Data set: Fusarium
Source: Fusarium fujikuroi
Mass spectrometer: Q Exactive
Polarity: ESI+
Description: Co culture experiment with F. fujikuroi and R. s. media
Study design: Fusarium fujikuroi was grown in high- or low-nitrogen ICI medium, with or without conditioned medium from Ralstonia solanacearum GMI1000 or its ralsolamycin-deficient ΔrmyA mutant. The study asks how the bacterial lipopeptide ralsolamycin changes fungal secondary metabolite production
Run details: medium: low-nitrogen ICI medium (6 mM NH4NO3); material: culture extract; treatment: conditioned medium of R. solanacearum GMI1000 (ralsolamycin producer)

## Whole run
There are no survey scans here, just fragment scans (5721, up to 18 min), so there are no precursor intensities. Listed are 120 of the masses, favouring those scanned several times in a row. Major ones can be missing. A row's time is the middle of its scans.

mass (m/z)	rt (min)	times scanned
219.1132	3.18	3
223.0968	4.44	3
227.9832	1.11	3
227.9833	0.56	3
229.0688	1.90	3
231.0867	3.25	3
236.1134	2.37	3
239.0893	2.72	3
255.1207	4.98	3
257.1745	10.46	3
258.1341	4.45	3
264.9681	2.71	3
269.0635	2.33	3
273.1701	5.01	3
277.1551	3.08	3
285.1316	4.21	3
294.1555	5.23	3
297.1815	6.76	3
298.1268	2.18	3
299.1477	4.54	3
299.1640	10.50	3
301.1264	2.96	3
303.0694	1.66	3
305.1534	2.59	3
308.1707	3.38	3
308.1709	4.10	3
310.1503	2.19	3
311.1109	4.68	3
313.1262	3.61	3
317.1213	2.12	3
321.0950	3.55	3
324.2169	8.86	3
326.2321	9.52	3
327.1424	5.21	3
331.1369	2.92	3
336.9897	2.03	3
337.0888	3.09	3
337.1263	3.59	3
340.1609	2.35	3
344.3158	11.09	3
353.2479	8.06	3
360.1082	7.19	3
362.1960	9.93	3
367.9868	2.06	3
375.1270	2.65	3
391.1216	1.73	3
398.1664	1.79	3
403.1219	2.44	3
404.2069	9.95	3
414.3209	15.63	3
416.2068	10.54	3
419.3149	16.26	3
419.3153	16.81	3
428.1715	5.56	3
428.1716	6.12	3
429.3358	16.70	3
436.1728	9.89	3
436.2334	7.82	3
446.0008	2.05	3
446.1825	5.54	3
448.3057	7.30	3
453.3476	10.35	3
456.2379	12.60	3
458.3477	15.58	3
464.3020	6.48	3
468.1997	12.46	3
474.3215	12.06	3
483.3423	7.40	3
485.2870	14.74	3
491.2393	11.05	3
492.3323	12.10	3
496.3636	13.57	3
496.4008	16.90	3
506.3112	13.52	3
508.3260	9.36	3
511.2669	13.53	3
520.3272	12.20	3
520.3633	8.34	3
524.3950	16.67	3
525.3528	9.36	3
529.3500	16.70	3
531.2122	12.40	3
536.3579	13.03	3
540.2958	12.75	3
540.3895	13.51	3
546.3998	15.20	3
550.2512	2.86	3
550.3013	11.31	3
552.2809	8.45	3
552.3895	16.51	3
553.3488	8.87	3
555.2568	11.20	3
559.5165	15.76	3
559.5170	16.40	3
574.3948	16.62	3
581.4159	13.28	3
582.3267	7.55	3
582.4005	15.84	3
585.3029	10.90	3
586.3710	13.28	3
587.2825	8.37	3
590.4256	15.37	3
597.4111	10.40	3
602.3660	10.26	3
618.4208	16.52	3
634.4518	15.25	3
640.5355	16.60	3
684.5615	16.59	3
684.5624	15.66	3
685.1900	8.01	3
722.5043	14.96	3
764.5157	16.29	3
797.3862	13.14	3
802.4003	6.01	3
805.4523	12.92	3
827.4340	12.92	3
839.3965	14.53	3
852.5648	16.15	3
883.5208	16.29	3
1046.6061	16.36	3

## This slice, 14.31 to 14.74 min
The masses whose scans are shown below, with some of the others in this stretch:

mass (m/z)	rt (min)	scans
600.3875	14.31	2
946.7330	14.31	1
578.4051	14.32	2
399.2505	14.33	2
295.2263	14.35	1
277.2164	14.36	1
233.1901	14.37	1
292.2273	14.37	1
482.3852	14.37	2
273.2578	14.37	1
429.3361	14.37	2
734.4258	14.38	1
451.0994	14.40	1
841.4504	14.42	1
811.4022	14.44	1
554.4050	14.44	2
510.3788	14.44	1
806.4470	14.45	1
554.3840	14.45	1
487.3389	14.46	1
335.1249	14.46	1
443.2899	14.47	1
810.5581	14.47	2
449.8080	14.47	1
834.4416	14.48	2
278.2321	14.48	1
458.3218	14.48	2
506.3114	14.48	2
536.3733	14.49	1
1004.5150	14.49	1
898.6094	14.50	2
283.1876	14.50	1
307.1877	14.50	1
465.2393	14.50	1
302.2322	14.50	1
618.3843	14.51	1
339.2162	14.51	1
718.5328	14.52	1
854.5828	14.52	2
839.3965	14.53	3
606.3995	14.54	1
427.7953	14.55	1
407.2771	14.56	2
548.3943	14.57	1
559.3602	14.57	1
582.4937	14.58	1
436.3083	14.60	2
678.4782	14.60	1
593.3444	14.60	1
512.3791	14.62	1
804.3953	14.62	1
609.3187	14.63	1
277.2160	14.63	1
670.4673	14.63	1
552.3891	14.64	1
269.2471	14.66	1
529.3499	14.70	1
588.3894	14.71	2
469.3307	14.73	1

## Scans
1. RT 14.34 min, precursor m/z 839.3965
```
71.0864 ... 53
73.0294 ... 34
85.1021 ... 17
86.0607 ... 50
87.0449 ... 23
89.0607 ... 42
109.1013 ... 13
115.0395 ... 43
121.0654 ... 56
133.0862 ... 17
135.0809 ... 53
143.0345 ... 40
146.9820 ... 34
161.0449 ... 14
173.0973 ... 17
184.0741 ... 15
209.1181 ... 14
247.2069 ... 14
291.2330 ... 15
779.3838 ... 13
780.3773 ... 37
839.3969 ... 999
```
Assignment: By mass alone: 135.0809 C9H11O+, 133.0862 C6H13O3+, 121.0654 C8H9O+, 115.0395 C5H7O3+, 109.1013 C8H13+, 89.0607 C4H9O2+, 87.0449 C4H7O2+, 86.0607 C4H8NO+, 85.1021 C6H13+, 73.0294 C3H5O2+, 71.0864 C5H11+. Possible markers: 133.0862 (polyethylene glycol unit), 89.0607 (polyethylene glycol unit). Formula: undetermined. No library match.

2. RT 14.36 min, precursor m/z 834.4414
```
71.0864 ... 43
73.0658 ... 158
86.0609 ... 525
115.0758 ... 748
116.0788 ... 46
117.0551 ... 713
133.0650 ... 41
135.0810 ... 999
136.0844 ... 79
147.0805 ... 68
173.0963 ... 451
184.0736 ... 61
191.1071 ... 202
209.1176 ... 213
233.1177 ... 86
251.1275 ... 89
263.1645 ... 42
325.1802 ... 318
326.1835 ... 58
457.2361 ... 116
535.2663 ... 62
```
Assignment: By mass alone: 135.0810 C9H11O+, 117.0551 C5H9O3+, 115.0758 C6H11O2+, 86.0609 C4H8NO+. Formula: undetermined. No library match.

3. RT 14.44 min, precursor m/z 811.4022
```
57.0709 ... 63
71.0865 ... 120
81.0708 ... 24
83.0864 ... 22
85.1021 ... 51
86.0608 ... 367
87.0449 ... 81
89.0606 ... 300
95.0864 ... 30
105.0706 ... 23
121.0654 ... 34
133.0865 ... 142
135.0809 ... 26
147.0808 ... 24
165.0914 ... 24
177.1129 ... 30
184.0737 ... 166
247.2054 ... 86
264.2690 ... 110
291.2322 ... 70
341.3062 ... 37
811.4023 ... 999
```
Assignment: By mass alone: 135.0809 C9H11O+, 133.0865 C6H13O3+, 121.0654 C8H9O+, 105.0706 C8H9+, 95.0864 C7H11+, 89.0606 C4H9O2+, 87.0449 C4H7O2+, 86.0608 C4H8NO+, 85.1021 C6H13+, 83.0864 C6H11+, 81.0708 C6H9+. Possible markers: 133.0865 (polyethylene glycol unit), 89.0606 (polyethylene glycol unit). Formula: undetermined. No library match.

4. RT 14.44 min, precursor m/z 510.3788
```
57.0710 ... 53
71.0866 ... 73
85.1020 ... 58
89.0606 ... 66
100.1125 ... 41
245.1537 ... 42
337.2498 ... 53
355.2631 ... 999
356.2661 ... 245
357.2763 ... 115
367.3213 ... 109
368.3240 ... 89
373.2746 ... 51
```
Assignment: Likely formula C29H48O6 ([M+NH4]+, ion C29H52NO6+). Some main peaks are unassigned, so the spectrum may be mixed.

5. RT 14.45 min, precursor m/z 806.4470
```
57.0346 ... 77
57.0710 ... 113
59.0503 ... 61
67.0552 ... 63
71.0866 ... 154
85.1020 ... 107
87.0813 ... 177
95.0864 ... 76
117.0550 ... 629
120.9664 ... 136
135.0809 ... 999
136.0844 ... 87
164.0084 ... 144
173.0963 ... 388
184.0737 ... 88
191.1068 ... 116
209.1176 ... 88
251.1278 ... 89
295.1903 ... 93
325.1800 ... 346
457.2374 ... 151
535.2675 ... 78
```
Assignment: By mass alone: 135.0809 C9H11O+, 117.0550 C5H9O3+, 95.0864 C7H11+, 87.0813 C5H11O+, 85.1020 C6H13+, 67.0552 C5H7+. Formula: undetermined. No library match.

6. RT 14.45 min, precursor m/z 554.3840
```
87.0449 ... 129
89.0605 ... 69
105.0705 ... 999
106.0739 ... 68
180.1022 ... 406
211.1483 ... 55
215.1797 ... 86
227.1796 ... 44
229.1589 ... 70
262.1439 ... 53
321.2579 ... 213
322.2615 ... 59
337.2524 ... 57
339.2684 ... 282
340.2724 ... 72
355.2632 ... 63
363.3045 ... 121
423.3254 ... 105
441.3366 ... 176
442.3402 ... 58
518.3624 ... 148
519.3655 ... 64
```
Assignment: Likely formula C34H51NO5 ([M+H]+, ion C34H52NO5+). Class: Steroids and steroid derivatives.
Annotated peaks: m/z 87.0449 C4H7O2+ | m/z 105.0705 C8H9+ | m/z 180.1022 C10H14NO2+ | m/z 211.1483 C16H19+ | m/z 215.1797 C16H23+ | m/z 227.1796 C17H23+ | m/z 229.1589 C16H21O+ | m/z 262.1439 C15H20NO3+ | m/z 321.2579 C24H33+ | m/z 337.2524 C24H33O+ | m/z 339.2684 C24H35O+ | m/z 355.2632 C24H35O2+ (loss of C10H17NO3) | m/z 363.3045 C27H39+ (loss of C7H13NO5) | m/z 423.3254 C29H43O2+ (loss of C5H9NO3) | m/z 441.3366 C29H45O3+ (loss of C5H7NO2) | m/z 518.3624 C34H48NO3+ (loss of 2 H2O)
Possible structures for C34H51NO5 [M+H]+ (probability): CC(CCC(=O)NCC(=O)OCCc1ccccc1)C1CCC2C3CCC4CC(O)CCC4(C)C3CC(O)C12C (in silico) 11% | CC(CCC(=O)NCC(=O)OCCc1ccccc1)C1CCC2C3C(O)CC4CCCCC4(C)C3CC(O)C12C (in silico) 3% | not listed 86%

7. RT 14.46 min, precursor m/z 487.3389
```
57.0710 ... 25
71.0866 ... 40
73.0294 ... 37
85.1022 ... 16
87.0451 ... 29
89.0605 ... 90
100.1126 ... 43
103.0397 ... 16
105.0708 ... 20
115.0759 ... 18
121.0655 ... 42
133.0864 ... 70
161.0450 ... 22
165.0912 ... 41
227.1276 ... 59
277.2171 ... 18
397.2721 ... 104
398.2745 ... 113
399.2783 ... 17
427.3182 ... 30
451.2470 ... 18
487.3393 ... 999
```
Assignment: Composition C28H48NaO5+; not identified further. Class: Steroids and steroid derivatives. Another ion of the same compound would help confirm this.
Annotated peaks: m/z 57.0710 C4H9+ | m/z 71.0866 C5H11+ | m/z 73.0294 C3H5O2+ | m/z 85.1022 C6H13+ | m/z 87.0451 C4H7O2+ | m/z 103.0397 C4H7O3+ | m/z 105.0708 C8H9+ | m/z 115.0759 C6H11O2+ | m/z 121.0655 C8H9O+ | m/z 161.0450 C6H9O5+ | m/z 165.0912 C10H13O2+ | m/z 227.1276 C12H19O4+ | m/z 277.2171 C18H29O2+ | m/z 397.2721 C24H38NaO3+ (loss of C4H10O2) | m/z 427.3182 C26H44NaO3+ (loss of C2H4O2) | m/z 487.3393 C28H48NaO5+ (precursor)

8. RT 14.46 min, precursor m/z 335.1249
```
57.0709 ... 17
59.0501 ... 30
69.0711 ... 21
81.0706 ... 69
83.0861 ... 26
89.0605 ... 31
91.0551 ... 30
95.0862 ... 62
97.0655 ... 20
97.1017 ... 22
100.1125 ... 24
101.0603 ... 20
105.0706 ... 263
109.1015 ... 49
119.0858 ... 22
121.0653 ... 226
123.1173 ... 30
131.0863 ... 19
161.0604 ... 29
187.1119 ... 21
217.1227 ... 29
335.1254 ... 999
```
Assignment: [M+Na]+ of C19H20O4; probably Benzyl butyl phthalate, CCCCOC(=O)c1ccccc1C(=O)OCc1ccccc1 or a near isomer. Class: Benzene and substituted derivatives. Another ion of the same compound would help confirm this.
Annotated peaks: m/z 57.0709 C4H9+ | m/z 59.0501 C3H7O+ | m/z 69.0711 C5H9+ | m/z 81.0706 C6H9+ | m/z 83.0861 C6H11+ | m/z 91.0551 C7H7+ | m/z 95.0862 C7H11+ | m/z 97.0655 C6H9O+ | m/z 97.1017 C7H13+ | m/z 101.0603 C5H9O2+ | m/z 105.0706 C8H9+ | m/z 109.1015 C8H13+ | m/z 119.0858 C9H11+ | m/z 121.0653 C8H9O+ | m/z 123.1173 C9H15+ | m/z 131.0863 C10H11+ | m/z 161.0604 C10H9O2+ (loss of C9H11NaO2) | m/z 187.1119 C13H15O+ (loss of C6H5NaO3) | m/z 217.1227 C14H17O2+ (loss of C5H3NaO2) | m/z 335.1254 C19H20NaO4+ (precursor)

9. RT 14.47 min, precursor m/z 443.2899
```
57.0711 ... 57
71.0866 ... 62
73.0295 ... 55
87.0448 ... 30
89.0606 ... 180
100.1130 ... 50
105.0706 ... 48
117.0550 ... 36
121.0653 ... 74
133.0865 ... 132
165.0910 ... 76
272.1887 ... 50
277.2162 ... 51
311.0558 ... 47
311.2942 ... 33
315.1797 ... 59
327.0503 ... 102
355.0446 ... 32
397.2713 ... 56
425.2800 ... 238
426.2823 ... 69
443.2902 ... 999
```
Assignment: Ion formula probably C26H39N2O4+.
Annotated peaks: m/z 71.0866 C5H11+ | m/z 73.0295 C3H5O2+ | m/z 87.0448 C4H7O2+ | m/z 100.1130 C6H14N+ | m/z 105.0706 C8H9+ | m/z 117.0550 C5H9O3+ | m/z 121.0653 C8H9O+ | m/z 165.0910 C10H13O2+ | m/z 272.1887 C17H24N2O+• | m/z 277.2162 C18H29O2+ (loss of C8H10N2O2) | m/z 425.2800 C26H37N2O3+ (loss of H2O) | m/z 443.2902 C26H39N2O4+ (precursor)

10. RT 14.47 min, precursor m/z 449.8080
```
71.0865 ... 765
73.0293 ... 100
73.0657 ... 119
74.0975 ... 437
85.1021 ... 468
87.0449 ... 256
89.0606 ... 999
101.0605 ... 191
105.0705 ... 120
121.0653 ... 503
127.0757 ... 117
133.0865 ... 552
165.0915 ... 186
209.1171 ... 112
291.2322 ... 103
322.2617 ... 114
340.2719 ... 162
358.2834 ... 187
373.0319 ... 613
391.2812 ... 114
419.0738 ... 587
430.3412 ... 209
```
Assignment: By mass alone: 133.0865 C6H13O3+, 127.0757 C7H11O2+, 121.0653 C8H9O+, 105.0705 C8H9+, 101.0605 C5H9O2+, 89.0606 C4H9O2+, 87.0449 C4H7O2+, 85.1021 C6H13+, 73.0657 C4H9O+, 73.0293 C3H5O2+, 71.0865 C5H11+. Possible markers: 133.0865 (polyethylene glycol unit), 89.0606 (polyethylene glycol unit). Formula: undetermined. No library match.

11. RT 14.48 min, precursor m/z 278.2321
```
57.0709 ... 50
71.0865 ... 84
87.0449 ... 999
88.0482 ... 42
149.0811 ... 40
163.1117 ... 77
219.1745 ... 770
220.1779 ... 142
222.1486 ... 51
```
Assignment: Ion formula probably C14H32NO4+. Another ion of the same compound would help confirm this.
Annotated peaks: m/z 57.0709 C4H9+ | m/z 71.0865 C5H11+ | m/z 87.0449 C4H7O2+ | m/z 149.0811 C6H13O4+ (loss of C8H19N)

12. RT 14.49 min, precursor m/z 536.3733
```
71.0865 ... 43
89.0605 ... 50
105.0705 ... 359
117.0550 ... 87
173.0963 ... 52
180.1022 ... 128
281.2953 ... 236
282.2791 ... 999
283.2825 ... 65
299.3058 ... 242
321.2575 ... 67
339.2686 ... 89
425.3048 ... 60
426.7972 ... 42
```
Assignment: Ion formula probably C34H50NO4+. Another ion of the same compound would help confirm this.
Annotated peaks: m/z 71.0865 C5H11+ | m/z 105.0705 C8H9+ | m/z 117.0550 C5H9O3+ | m/z 173.0963 C12H13O+ | m/z 180.1022 C10H14NO2+ | m/z 282.2791 C18H36NO+ | m/z 321.2575 C24H33+ | m/z 339.2686 C24H35O+ (loss of C10H15NO3) | m/z 425.3048 C28H41O3+ (loss of C6H9NO)

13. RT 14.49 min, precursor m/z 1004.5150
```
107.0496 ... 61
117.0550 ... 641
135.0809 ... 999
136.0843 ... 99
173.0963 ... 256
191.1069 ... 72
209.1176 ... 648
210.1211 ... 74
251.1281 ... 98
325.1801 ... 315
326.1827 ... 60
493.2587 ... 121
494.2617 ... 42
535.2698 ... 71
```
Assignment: By mass alone: 135.0809 C9H11O+, 117.0550 C5H9O3+, 107.0496 C7H7O+. Formula: undetermined. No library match.

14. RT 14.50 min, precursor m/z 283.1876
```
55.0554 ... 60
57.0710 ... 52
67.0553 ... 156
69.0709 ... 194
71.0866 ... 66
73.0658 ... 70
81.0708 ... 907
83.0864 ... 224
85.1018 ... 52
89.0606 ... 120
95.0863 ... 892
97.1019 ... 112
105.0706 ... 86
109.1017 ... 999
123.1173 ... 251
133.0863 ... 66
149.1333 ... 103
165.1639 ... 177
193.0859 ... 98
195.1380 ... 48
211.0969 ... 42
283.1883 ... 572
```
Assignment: Likely formula C14H28O4 ([M+Na]+, ion C14H28NaO4+).
Annotated peaks: m/z 55.0554 C4H7+ | m/z 57.0710 C4H9+ | m/z 67.0553 C5H7+ | m/z 69.0709 C5H9+ | m/z 71.0866 C5H11+ | m/z 73.0658 C4H9O+ | m/z 81.0708 C6H9+ | m/z 83.0864 C6H11+ | m/z 85.1018 C6H13+ (loss of C8H15NaO4) | m/z 95.0863 C7H11+ | m/z 97.1019 C7H13+ (loss of C7H15NaO4) | m/z 105.0706 C8H9+ | m/z 109.1017 C8H13+ | m/z 123.1173 C9H15+ | m/z 149.1333 C11H17+ | m/z 165.1639 C12H21+ | m/z 195.1380 C12H19O2+ | m/z 283.1883 C14H28NaO4+ (precursor)

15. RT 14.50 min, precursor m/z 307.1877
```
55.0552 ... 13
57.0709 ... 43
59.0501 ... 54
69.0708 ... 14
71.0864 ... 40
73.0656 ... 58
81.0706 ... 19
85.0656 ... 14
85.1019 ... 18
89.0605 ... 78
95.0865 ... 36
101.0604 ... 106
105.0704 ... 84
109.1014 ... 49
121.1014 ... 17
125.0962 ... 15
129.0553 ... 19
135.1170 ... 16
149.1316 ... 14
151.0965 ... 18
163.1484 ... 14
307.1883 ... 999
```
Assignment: Likely formula C16H28O4 ([M+Na]+, ion C16H28NaO4+). Another ion of the same compound would help confirm this.
Annotated peaks: m/z 55.0552 C4H7+ | m/z 57.0709 C4H9+ | m/z 59.0501 C3H7O+ | m/z 69.0708 C5H9+ | m/z 71.0864 C5H11+ | m/z 73.0656 C4H9O+ | m/z 81.0706 C6H9+ | m/z 85.0656 C5H9O+ | m/z 85.1019 C6H13+ | m/z 95.0865 C7H11+ | m/z 101.0604 C5H9O2+ | m/z 105.0704 C8H9+ | m/z 109.1014 C8H13+ (loss of C8H15NaO4) | m/z 121.1014 C9H13+ (loss of C7H15NaO4) | m/z 125.0962 C8H13O+ (loss of C8H15NaO3) | m/z 129.0553 C6H9O3+ (loss of C10H19NaO) | m/z 135.1170 C10H15+ (loss of C6H13NaO4) | m/z 151.0965 C6H15O4+ (loss of C10H13Na) | m/z 163.1484 C12H19+ (loss of C4H9NaO4) | m/z 307.1883 C16H28NaO4+ (precursor)

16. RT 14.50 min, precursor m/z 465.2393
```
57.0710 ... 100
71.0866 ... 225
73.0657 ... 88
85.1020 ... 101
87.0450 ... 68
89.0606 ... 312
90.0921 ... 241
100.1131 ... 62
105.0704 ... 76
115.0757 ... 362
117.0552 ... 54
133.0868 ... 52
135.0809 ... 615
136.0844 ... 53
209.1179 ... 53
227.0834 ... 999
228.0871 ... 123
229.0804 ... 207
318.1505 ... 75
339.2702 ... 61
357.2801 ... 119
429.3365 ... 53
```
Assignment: Tentatively CCCCOCC(O)COc1ccc(C(C)(C)c2ccc(OCC(O)CCl)c(C)c2)cc1 or a related isomer (C26H37ClO5, [M+H]+).
Annotated peaks: m/z 71.0866 C5H11+ | m/z 73.0657 C4H9O+ | m/z 85.1020 C6H13+ | m/z 87.0450 C4H7O2+ | m/z 105.0704 C8H9+ | m/z 115.0757 C6H11O2+ | m/z 117.0552 C5H9O3+ | m/z 135.0809 C9H11O+ | m/z 209.1179 C12H17O3+ | m/z 227.0834 C12H16ClO2+ | m/z 339.2702 C24H35O+ (loss of C2H3ClO4) | m/z 357.2801 C24H37O2+ (loss of C2HClO3)

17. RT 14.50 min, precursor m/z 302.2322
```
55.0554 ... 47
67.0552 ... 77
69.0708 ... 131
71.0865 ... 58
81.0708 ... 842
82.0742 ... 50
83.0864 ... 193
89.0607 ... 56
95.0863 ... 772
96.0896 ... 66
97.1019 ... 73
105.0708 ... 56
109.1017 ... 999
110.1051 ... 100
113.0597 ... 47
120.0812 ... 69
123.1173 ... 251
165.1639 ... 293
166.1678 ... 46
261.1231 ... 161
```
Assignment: Elutes with scan 15, and together they fit one molecule, C16H28O4, as [M+Na]+ there and [M+NH4]+ here. The ion is then C16H32NO4+.
Annotated peaks: m/z 67.0552 C5H7+ | m/z 69.0708 C5H9+ | m/z 71.0865 C5H11+ | m/z 81.0708 C6H9+ | m/z 83.0864 C6H11+ | m/z 95.0863 C7H11+ | m/z 97.1019 C7H13+ | m/z 105.0708 C8H9+ | m/z 109.1017 C8H13+ (loss of C8H19NO4) | m/z 113.0597 C6H9O2+ (loss of C10H23NO2) | m/z 123.1173 C9H15+ (loss of C7H17NO4) | m/z 165.1639 C12H21+ (loss of C4H11NO4)

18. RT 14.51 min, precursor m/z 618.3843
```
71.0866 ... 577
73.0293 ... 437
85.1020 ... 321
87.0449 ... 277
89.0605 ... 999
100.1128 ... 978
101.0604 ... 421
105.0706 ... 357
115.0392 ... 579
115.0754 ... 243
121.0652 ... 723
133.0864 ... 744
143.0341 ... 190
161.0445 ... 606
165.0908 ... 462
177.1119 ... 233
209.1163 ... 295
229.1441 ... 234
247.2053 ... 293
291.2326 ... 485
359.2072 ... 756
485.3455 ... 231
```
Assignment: Ion formula probably C31H56NO11+.
Annotated peaks: m/z 71.0866 C5H11+ | m/z 73.0293 C3H5O2+ | m/z 85.1020 C6H13+ | m/z 87.0449 C4H7O2+ | m/z 89.0605 C4H9O2+ | m/z 101.0604 C5H9O2+ | m/z 105.0706 C8H9+ | m/z 115.0392 C5H7O3+ | m/z 115.0754 C6H11O2+ | m/z 121.0652 C8H9O+ | m/z 133.0864 C6H13O3+ | m/z 143.0341 C6H7O4+ | m/z 161.0445 C6H9O5+ | m/z 165.0908 C10H13O2+ | m/z 177.1119 C8H17O4+ | m/z 229.1441 C12H21O4+ | m/z 247.2053 C17H27O+ | m/z 291.2326 C19H31O2+ | m/z 359.2072 C18H31O7+

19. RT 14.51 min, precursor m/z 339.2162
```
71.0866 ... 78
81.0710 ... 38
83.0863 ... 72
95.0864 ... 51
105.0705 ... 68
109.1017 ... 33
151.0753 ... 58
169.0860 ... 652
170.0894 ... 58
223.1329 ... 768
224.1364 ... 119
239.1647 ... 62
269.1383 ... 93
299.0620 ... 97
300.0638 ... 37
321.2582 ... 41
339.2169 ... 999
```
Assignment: Likely formula C19H30O5 ([M+H]+, ion C19H31O5+).
Annotated peaks: m/z 71.0866 C5H11+ | m/z 81.0710 C6H9+ | m/z 83.0863 C6H11+ | m/z 95.0864 C7H11+ | m/z 105.0705 C8H9+ | m/z 109.1017 C8H13+ | m/z 151.0753 C9H11O2+ (loss of C10H20O3) | m/z 169.0860 C9H13O3+ (loss of C10H18O2) | m/z 223.1329 C13H19O3+ (loss of C6H12O2) | m/z 239.1647 C14H23O3+ (loss of C5H8O2) | m/z 269.1383 C14H21O5+ (loss of C5H10) | m/z 339.2169 C19H31O5+ (precursor)

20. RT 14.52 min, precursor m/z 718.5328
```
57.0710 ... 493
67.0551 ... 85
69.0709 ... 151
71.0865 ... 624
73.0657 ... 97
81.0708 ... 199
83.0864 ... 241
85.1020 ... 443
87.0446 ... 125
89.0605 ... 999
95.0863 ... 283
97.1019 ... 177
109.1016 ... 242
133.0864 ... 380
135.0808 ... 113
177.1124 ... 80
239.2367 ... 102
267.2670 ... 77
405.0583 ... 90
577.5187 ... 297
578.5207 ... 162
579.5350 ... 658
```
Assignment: By mass alone: 135.0808 C9H11O+, 133.0864 C6H13O3+, 109.1016 C8H13+, 97.1019 C7H13+, 95.0863 C7H11+, 89.0605 C4H9O2+, 87.0446 C4H7O2+, 85.1020 C6H13+, 83.0864 C6H11+, 81.0708 C6H9+, 73.0657 C4H9O+, 71.0865 C5H11+, 67.0551 C5H7+. Possible markers: 133.0864 (polyethylene glycol unit), 89.0605 (polyethylene glycol unit). Formula: undetermined. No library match.

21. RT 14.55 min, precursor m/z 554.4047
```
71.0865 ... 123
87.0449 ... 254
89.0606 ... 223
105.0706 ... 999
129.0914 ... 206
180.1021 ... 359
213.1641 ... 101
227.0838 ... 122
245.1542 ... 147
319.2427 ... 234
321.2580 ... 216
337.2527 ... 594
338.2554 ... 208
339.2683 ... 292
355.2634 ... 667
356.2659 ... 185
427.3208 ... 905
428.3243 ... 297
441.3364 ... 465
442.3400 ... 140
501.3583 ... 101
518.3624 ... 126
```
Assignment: Ion formula probably C31H56NO7+.
Annotated peaks: m/z 71.0865 C5H11+ | m/z 87.0449 C4H7O2+ | m/z 105.0706 C8H9+ | m/z 129.0914 C7H13O2+ | m/z 180.1021 C10H14NO2+ | m/z 213.1641 C16H21+ | m/z 245.1542 C16H21O2+ | m/z 427.3208 C28H43O3+ | m/z 441.3364 C29H45O3+ | m/z 501.3583 C31H49O5+ (loss of 2 H2O + NH3) | m/z 518.3624 C31H50O6+•

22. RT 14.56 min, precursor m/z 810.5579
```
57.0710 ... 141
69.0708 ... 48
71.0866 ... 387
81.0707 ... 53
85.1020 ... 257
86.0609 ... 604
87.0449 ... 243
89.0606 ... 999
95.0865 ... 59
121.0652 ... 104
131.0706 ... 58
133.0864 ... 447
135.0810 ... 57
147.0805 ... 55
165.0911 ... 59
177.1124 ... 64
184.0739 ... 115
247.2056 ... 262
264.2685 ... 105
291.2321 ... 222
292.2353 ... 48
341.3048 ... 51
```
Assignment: Ion formula probably C41H80NO14+. A better scan would help confirm this.
Annotated peaks: m/z 69.0708 C5H9+ | m/z 71.0866 C5H11+ | m/z 81.0707 C6H9+ | m/z 85.1020 C6H13+ | m/z 87.0449 C4H7O2+ | m/z 89.0606 C4H9O2+ | m/z 95.0865 C7H11+ | m/z 121.0652 C8H9O+ | m/z 131.0706 C6H11O3+ | m/z 133.0864 C6H13O3+ | m/z 135.0810 C9H11O+ | m/z 147.0805 C10H11O+ | m/z 165.0911 C10H13O2+ | m/z 177.1124 C8H17O4+ | m/z 247.2056 C17H27O+ | m/z 264.2685 C18H34N+ | m/z 291.2321 C19H31O2+ | m/z 341.3048 C21H41O3+

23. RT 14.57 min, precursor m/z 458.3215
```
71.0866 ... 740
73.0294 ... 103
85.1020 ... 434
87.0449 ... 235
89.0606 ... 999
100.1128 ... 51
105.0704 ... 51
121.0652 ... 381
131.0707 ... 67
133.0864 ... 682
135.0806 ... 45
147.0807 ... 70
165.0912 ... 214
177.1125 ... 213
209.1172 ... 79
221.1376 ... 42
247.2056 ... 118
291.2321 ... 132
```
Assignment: By mass alone: 133.0864 C6H13O3+, 131.0707 C6H11O3+, 121.0652 C8H9O+, 105.0704 C8H9+, 100.1128 C6H14N+, 89.0606 C4H9O2+, 87.0449 C4H7O2+, 85.1020 C6H13+, 73.0294 C3H5O2+. Possible markers: 133.0864 (polyethylene glycol unit), 89.0606 (polyethylene glycol unit). Formula: undetermined. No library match.

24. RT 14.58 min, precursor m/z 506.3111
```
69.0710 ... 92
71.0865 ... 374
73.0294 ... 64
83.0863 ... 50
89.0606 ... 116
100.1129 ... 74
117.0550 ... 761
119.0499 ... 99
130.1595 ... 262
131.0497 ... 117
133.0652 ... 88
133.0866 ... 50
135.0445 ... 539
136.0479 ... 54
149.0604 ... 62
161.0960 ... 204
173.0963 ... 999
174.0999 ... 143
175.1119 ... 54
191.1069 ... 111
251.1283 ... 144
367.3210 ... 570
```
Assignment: Formula candidates: C28H44NO7+, score 0.81. If C28H44NO7+: fragment formulas: 251.1283 C14H19O4+, 191.1069 C12H15O2+, 175.1119 C12H15O+, 173.0963 C12H13O+, 161.0960 C11H13O+, 149.0604 C9H9O2+, 135.0445 C8H7O2+, 133.0652 C9H9O+, 131.0497 C9H7O+, 130.1595 C8H20N+, 119.0499 C8H7O+, 117.0550 C5H9O3+, 100.1129 C6H14N+, 83.0863 C6H11+, 73.0294 C3H5O2+, 71.0865 C5H11+, 69.0710 C5H9+. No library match.

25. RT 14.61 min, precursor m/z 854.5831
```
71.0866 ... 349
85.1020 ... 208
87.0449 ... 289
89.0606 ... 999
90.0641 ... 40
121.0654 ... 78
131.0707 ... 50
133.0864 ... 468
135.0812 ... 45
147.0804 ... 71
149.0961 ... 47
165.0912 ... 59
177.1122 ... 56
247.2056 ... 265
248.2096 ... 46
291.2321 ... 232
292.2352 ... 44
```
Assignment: Tentatively CCCCCCCCCc1ccc(OCCOCCOCCOCCOCCOCCOCCOCCOCCOCCOCCOCCOCCOCCO)cc1 or a related isomer (C43H80O15, [M+NH4]+). Class: Phenol ethers.
Annotated peaks: m/z 71.0866 C5H11+ | m/z 85.1020 C6H13+ | m/z 87.0449 C4H7O2+ | m/z 89.0606 C4H9O2+ | m/z 121.0654 C8H9O+ | m/z 131.0707 C6H11O3+ | m/z 133.0864 C6H13O3+ | m/z 135.0812 C9H11O+ | m/z 147.0804 C10H11O+ | m/z 149.0961 C10H13O+ | m/z 165.0912 C10H13O2+ | m/z 177.1122 C8H17O4+ | m/z 247.2056 C17H27O+ | m/z 291.2321 C19H31O2+
Possible structures for C43H80O15 [M+NH4]+ (probability): CCCCCCCCCc1ccc(OCCOCCOCCOCCOCCOCCOCCOCCOCCOCCOCCOCCOCCOCCO)cc1 33% | CCC(C)CCC(CC)c1ccc(OCCOCCOCCOCCOCCOCCOCCOCCOCCOCCOCCOCCOCCOCCO)cc1 6% | CCCCCCC(C)(C)c1ccc(OCCOCCOCCOCCOCCOCCOCCOCCOCCOCCOCCOCCOCCOCCO)cc1 4% | not listed 57%

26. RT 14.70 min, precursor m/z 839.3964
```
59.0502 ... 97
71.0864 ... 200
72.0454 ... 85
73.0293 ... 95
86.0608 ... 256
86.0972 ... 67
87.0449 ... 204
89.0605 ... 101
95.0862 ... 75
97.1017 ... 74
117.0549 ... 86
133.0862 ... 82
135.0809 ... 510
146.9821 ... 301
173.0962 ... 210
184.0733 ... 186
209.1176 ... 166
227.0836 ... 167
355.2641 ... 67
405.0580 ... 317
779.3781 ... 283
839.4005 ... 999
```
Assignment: Neutral losses: C2H4O2 to 779.3781. By mass alone: 135.0809 C9H11O+, 133.0862 C6H13O3+, 117.0549 C5H9O3+, 97.1017 C7H13+, 95.0862 C7H11+, 89.0605 C4H9O2+, 87.0449 C4H7O2+, 86.0972 C5H12N+, 86.0608 C4H8NO+, 73.0293 C3H5O2+, 72.0454 C3H6NO+, 71.0864 C5H11+. Possible markers: 133.0862 (polyethylene glycol unit), 89.0605 (polyethylene glycol unit). Formula: undetermined. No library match.

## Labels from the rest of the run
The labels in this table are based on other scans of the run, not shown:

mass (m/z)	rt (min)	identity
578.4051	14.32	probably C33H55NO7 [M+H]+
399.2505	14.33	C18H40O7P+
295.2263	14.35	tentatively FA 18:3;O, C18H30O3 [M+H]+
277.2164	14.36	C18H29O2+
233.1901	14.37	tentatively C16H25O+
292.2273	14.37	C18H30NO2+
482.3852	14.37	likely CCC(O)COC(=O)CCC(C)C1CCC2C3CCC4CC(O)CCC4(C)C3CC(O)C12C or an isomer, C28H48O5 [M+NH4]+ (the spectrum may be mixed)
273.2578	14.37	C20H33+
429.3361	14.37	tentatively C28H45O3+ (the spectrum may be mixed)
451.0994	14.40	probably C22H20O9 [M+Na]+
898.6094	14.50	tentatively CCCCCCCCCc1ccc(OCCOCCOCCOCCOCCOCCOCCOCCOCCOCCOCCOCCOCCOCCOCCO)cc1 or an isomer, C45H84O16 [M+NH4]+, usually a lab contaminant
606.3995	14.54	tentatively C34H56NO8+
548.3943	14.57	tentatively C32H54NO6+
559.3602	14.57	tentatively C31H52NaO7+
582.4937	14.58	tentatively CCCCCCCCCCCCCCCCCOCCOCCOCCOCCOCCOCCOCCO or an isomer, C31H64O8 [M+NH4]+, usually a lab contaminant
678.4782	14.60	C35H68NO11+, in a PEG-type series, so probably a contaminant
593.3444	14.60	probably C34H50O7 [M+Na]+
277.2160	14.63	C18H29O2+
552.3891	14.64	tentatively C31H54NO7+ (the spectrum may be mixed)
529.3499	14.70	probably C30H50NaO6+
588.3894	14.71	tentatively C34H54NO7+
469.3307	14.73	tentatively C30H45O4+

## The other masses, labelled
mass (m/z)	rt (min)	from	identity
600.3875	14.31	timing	probably [M+Na]+ of the molecule that gives 578.4051 (C33H55NO7)
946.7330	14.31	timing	probably [2M+NH4]+ of the molecule that gives 482.3852 (C28H48O5)
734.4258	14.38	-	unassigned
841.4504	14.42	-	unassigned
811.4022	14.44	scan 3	unassigned
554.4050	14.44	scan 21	tentatively C31H56NO7+
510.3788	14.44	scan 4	probably C29H48O6 [M+NH4]+ (the spectrum may be mixed)
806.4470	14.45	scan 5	unassigned
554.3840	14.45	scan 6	probably C34H51NO5 [M+H]+
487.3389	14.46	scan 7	probably C28H48NaO5+
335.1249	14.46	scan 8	likely Benzyl butyl phthalate or an isomer, C19H20O4 [M+Na]+, usually a lab contaminant
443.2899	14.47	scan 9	tentatively C26H39N2O4+
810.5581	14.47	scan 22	tentatively C41H80NO14+, in a PEG-type series, so probably a contaminant
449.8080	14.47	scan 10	unassigned
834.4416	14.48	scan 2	unassigned
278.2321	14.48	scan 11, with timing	probably [M+NH4]+ of the molecule that gives 283.1876 (C14H28O4)
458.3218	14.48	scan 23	unassigned
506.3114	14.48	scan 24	unassigned
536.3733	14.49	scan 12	tentatively C34H50NO4+
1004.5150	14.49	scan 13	unassigned
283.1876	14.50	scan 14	probably C14H28O4 [M+Na]+
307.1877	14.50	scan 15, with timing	probably [M+Na]+ of the molecule that gives 302.2322 (C16H28O4)
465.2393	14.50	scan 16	tentatively CCCCOCC(O)COc1ccc(C(C)(C)c2ccc(OCC(O)CCl)c(C)c2)cc1 or an isomer, C26H37ClO5 [M+H]+
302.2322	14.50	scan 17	probably C16H28O4 [M+NH4]+
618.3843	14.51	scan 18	tentatively C31H56NO11+
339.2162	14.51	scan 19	probably C19H30O5 [M+H]+
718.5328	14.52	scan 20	unassigned
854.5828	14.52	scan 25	tentatively CCCCCCCCCc1ccc(OCCOCCOCCOCCOCCOCCOCCOCCOCCOCCOCCOCCOCCOCCO)cc1 or an isomer, C43H80O15 [M+NH4]+, usually a lab contaminant
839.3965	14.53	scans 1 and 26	unassigned
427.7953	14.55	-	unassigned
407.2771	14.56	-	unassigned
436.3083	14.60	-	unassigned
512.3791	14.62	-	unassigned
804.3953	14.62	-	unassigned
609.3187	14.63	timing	probably [M+K]+ of the molecule that gives 593.3444 (C34H50O7)
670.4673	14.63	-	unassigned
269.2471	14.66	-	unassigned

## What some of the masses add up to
- At 14.32 min, 2 masses probably come from one molecule, C33H55NO7: 578.4051 [M+H]+ and 600.3875 [M+Na]+.
- At 14.37 min, 2 masses probably come from one molecule, likely CCC(O)COC(=O)CCC(C)C1CCC2C3CCC4CC(O)CCC4(C)C3CC(O)C12C or an isomer (C28H48O5): 482.3852 [M+NH4]+ and 946.7330 [2M+NH4]+.
- At 14.50 min, 2 masses probably come from one molecule, C14H28O4: 283.1876 [M+Na]+ and 278.2321 [M+NH4]+.
- At 14.50 min, 2 masses probably come from one molecule, C16H28O4: 302.2322 [M+NH4]+ and 307.1877 [M+Na]+.
- At 14.60 min, 2 masses probably come from one molecule, C34H50O7: 593.3444 [M+Na]+ and 609.3187 [M+K]+.